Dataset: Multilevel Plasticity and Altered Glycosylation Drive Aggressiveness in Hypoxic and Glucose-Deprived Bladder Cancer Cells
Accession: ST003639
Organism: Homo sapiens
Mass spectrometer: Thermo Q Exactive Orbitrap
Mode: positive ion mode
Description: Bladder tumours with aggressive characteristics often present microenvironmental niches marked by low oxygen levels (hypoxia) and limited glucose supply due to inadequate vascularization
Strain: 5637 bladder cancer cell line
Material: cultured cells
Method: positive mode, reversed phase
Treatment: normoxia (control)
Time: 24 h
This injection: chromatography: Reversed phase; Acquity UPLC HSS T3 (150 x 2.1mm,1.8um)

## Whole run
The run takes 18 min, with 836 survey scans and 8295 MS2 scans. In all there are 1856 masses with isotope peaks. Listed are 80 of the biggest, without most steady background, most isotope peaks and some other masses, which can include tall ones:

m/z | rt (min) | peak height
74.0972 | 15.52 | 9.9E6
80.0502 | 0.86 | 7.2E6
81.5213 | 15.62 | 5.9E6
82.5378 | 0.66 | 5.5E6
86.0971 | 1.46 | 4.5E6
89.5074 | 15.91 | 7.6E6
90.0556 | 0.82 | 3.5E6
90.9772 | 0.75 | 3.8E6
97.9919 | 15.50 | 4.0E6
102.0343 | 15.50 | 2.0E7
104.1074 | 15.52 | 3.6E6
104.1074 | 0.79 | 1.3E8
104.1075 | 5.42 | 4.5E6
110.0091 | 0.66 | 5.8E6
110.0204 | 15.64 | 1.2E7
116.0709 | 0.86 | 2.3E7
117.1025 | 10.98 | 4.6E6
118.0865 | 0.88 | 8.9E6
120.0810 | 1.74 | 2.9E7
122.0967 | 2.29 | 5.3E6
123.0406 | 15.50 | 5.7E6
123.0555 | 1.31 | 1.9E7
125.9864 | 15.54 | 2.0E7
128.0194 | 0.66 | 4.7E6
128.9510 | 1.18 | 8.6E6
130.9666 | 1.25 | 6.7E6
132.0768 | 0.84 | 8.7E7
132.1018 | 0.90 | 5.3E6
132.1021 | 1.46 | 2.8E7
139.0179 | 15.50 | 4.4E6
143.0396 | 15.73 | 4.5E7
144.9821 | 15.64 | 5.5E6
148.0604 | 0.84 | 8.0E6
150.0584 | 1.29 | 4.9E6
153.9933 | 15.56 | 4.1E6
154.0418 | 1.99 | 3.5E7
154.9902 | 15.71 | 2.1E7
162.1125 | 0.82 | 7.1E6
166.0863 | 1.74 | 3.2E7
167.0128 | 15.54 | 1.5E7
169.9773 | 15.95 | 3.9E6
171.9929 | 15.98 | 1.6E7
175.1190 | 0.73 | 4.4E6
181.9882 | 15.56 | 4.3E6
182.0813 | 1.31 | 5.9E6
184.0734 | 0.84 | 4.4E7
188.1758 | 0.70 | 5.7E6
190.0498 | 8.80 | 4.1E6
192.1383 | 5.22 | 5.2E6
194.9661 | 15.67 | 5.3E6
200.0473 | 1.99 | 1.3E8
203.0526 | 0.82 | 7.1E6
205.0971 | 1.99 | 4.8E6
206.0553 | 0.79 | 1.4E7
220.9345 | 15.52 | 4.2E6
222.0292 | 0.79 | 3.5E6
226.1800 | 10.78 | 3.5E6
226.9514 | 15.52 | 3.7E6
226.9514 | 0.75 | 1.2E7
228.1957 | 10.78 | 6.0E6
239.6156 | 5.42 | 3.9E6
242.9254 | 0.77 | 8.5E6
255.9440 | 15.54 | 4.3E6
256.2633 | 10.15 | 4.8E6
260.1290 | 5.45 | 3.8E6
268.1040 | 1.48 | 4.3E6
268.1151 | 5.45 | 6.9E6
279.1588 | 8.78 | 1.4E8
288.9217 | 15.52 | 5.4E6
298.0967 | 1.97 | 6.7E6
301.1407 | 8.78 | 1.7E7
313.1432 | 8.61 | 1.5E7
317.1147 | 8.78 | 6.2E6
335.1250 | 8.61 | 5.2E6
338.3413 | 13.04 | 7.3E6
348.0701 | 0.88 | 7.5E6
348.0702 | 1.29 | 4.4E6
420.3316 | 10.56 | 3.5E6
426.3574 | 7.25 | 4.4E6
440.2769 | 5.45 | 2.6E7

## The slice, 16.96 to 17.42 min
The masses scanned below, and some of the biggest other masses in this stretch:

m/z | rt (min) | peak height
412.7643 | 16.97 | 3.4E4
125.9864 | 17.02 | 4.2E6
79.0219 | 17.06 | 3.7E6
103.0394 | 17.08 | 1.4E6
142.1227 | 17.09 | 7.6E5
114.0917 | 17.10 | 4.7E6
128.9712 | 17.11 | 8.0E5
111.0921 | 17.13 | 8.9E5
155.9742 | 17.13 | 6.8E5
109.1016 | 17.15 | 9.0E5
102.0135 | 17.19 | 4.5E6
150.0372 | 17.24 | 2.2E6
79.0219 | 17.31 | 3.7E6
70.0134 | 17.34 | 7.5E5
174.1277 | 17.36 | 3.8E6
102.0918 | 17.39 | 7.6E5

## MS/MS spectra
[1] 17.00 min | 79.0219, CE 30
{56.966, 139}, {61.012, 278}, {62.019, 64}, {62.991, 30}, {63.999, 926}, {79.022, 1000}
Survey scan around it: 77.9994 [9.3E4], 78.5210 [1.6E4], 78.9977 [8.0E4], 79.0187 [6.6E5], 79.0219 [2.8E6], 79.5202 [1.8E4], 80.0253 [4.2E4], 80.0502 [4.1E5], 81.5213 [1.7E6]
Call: Ion formula probably C2H7OS+.
Chance of each structure for C2H6OS [M+H]+:
  Dimethyl sulfoxide, C[S+](C)[O-] 41%
  2-Mercaptoethanol, OCCS 4%
  not listed 55%
Peak assignments:
  61.012 C2H5S+ (H2O lost)
  79.022 precursor

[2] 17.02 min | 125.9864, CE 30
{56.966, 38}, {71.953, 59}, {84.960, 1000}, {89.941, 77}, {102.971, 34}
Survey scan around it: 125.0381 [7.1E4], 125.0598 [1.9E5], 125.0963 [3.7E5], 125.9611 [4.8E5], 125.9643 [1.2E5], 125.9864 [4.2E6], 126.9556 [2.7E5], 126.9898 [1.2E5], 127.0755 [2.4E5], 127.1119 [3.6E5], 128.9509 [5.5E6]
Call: Reads as inorganic or metal-containing ion.

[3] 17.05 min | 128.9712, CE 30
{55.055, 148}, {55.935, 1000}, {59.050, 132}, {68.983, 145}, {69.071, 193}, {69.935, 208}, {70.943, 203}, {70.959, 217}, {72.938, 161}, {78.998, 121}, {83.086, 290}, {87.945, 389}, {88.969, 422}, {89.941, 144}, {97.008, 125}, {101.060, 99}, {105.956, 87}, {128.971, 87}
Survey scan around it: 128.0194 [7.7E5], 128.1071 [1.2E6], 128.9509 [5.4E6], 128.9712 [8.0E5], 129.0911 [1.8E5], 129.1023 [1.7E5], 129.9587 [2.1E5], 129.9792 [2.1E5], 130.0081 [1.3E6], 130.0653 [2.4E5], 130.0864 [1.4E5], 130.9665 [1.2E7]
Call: No confident match or formula. The spectrum may be mixed.

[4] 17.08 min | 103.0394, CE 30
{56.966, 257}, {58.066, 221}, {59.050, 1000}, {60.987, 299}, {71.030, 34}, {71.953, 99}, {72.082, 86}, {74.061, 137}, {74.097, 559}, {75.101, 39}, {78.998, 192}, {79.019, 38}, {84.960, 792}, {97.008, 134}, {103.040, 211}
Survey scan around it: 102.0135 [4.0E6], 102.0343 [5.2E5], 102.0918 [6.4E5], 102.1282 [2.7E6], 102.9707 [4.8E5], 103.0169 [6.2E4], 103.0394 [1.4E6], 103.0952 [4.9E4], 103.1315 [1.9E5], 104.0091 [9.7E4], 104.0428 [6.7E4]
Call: Ion formula probably C4H7O3+. The call may need more than this one scan.

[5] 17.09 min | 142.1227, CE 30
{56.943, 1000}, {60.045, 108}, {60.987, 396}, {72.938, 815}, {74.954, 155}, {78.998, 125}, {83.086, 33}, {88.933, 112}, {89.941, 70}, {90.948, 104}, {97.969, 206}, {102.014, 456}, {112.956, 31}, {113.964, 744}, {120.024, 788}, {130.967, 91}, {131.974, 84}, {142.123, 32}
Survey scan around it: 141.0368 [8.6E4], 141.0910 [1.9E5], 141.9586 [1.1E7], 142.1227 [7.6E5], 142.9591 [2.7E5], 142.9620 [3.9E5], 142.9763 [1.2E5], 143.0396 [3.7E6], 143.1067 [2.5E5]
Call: Ion formula probably C8H16NO+. The call may need more than this one scan. Some main peaks are unassigned, so the spectrum may be mixed. The spectrum may be mixed.

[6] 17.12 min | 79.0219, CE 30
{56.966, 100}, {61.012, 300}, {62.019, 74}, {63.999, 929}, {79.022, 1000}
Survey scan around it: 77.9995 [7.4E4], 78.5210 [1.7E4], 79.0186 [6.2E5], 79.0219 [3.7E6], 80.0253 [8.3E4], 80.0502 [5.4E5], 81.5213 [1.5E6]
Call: Ion formula probably C2H7OS+.
Chance of each structure for C2H6OS [M+H]+:
  Dimethyl sulfoxide, C[S+](C)[O-] 41%
  2-Mercaptoethanol, OCCS 4%
  not listed 55%
Peak assignments:
  61.012 C2H5S+ (H2O lost)
  79.022 precursor

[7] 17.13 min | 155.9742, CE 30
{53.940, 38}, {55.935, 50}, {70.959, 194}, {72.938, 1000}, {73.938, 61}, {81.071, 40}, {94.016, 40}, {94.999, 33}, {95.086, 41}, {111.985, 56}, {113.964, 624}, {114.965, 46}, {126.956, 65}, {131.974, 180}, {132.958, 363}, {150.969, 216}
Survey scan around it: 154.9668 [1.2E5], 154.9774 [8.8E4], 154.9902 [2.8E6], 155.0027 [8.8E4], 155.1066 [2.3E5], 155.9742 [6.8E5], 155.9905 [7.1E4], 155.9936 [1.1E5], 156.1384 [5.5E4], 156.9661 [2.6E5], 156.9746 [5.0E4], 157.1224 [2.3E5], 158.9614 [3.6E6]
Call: Reads as inorganic or metal-containing ion.

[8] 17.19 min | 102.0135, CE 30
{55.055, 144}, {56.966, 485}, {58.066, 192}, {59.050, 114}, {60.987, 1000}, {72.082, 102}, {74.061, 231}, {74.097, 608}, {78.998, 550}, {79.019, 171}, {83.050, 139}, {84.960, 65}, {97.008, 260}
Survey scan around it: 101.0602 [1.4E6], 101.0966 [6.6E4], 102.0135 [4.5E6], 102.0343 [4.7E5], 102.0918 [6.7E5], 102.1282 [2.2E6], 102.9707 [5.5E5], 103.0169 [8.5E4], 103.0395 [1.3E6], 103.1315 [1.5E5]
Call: Unknown.

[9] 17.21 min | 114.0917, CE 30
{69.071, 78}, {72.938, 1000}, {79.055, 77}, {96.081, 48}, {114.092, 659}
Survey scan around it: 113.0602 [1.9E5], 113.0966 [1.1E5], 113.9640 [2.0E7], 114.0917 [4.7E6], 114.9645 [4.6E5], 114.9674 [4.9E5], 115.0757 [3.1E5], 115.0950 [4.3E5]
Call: Ion formula probably C6H12NO+. Some main peaks are unassigned, so the spectrum may be mixed. The spectrum may be mixed.

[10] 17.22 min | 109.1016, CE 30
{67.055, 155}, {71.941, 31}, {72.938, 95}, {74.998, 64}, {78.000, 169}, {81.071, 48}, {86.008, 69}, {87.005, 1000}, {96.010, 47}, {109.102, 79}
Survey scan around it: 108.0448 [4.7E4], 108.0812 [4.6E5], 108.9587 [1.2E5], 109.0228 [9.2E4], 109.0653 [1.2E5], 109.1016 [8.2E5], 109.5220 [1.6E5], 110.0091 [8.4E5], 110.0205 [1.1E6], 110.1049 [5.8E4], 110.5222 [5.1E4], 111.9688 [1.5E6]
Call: Ion formula probably C8H13+. The call may need more than this one scan. Some main peaks are unassigned, so the spectrum may be mixed.

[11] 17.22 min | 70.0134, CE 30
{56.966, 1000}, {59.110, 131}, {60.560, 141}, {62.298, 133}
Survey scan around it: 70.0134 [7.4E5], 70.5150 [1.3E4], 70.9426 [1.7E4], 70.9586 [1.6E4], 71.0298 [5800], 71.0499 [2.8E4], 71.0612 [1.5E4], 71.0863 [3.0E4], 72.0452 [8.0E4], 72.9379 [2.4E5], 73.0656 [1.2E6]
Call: Reads as inorganic or metal-containing ion. This scan alone may not settle the call.

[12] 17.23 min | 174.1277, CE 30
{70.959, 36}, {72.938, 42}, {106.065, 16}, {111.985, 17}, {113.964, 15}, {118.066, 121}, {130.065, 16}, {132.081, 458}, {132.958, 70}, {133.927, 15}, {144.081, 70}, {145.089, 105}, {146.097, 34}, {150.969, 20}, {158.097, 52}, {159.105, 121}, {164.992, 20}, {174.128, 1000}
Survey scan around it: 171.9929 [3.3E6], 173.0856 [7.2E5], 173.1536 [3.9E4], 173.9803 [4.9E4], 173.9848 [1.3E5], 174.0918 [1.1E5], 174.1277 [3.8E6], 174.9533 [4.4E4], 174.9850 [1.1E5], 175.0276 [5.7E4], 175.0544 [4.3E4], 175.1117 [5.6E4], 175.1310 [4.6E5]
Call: [M+H]+ of C12H15N, probably 2,2,4-Trimethyl-1,2-dihydroquinoline, CC1=CC(C)(C)Nc2ccccc21.
Chance of each structure for C12H15N [M+H]+:
  2,2,4-Trimethyl-1,2-dihydroquinoline, CC1=CC(C)(C)Nc2ccccc21 86%
  not listed 14%
Peak assignments:
  118.066 C8H8N+ (C4H8 lost)
  132.081 C9H10N+ (C3H6 lost)
  144.081 C10H10N+ (C2H6 lost)
  145.089 C10H11N+•
  146.097 C10H12N+ (C2H4 lost)
  158.097 C11H12N+ (CH4 lost)
  159.105 C11H13N+•
  174.128 precursor

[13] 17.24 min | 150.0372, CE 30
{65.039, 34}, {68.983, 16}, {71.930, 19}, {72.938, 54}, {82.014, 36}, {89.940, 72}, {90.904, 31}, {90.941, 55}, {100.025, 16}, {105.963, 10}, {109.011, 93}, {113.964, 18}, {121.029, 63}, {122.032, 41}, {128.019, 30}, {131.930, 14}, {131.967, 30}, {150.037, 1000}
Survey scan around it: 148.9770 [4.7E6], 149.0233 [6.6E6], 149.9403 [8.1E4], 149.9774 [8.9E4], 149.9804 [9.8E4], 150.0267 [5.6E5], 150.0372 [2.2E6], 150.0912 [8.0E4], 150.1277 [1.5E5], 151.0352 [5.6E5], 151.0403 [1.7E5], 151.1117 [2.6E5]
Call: Composition C8H8NS+; not identified further.

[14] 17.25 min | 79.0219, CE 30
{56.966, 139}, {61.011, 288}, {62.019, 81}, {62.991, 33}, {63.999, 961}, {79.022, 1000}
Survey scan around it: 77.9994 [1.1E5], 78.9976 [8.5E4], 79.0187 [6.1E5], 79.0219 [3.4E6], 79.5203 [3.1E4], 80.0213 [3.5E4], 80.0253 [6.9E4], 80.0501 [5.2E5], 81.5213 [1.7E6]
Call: Ion formula probably C2H7OS+.
Chance of each structure for C2H6OS [M+H]+:
  Dimethyl sulfoxide, C[S+](C)[O-] 41%
  2-Mercaptoethanol, OCCS 4%
  not listed 55%
Peak assignments:
  61.011 C2H5S+ (H2O lost)
  79.022 precursor

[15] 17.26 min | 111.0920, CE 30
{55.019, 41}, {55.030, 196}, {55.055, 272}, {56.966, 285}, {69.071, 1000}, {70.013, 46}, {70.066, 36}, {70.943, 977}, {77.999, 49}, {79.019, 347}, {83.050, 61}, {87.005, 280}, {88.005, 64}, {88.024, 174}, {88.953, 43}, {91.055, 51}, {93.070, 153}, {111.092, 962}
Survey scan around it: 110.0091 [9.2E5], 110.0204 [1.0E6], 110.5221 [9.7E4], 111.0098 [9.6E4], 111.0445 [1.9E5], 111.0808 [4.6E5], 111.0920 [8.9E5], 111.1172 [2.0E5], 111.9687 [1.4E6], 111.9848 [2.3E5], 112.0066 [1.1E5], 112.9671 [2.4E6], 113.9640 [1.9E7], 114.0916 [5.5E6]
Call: Ion formula probably C6H11N2+. The call may need more than this one scan. The spectrum may be mixed.

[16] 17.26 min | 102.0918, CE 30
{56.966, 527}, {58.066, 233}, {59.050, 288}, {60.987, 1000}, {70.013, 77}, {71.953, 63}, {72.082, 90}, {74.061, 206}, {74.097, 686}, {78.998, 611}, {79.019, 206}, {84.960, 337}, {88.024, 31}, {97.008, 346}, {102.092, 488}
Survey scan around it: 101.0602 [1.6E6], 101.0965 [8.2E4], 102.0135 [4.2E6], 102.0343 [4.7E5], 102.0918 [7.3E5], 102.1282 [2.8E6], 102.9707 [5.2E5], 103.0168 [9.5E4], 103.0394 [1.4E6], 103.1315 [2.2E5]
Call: Ion formula probably C5H12NO+. The call may need more than this one scan. The spectrum may be mixed.

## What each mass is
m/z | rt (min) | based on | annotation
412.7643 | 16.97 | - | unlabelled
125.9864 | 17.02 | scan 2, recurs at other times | probably an inorganic or metal-containing ion (perhaps background, or a peak's tail)
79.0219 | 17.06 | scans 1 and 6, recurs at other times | tentatively C2H7OS+ (perhaps background, or a peak's tail)
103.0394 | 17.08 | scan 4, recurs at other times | tentatively C4H7O3+ (perhaps background, or a peak's tail)
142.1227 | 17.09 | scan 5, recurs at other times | tentatively C8H16NO+ (the spectrum may be mixed) (perhaps background, or a peak's tail)
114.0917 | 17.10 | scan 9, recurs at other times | tentatively C6H12NO+ (the spectrum may be mixed) (perhaps background, or a peak's tail)
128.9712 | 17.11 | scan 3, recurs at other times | unlabelled (perhaps background, or a peak's tail)
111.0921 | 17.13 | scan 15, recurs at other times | tentatively C6H11N2+ (the spectrum may be mixed) (perhaps background, or a peak's tail)
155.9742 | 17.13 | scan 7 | probably an inorganic or metal-containing ion
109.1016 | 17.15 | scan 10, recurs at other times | tentatively C8H13+ (the spectrum may be mixed) (perhaps background, or a peak's tail)
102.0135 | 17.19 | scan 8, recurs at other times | unlabelled (perhaps background, or a peak's tail)
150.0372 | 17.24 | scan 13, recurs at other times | probably C8H8NS+ (perhaps background, or a peak's tail)
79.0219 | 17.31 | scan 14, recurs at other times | tentatively C2H7OS+ (perhaps background, or a peak's tail)
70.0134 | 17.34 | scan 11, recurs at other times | probably an inorganic or metal-containing ion (perhaps background, or a peak's tail)
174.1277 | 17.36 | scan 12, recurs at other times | likely 2,2,4-Trimethyl-1,2-dihydroquinoline, C12H15N [M+H]+, usually a lab contaminant (perhaps background, or a peak's tail)
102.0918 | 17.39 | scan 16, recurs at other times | tentatively C5H12NO+ (the spectrum may be mixed) (perhaps background, or a peak's tail)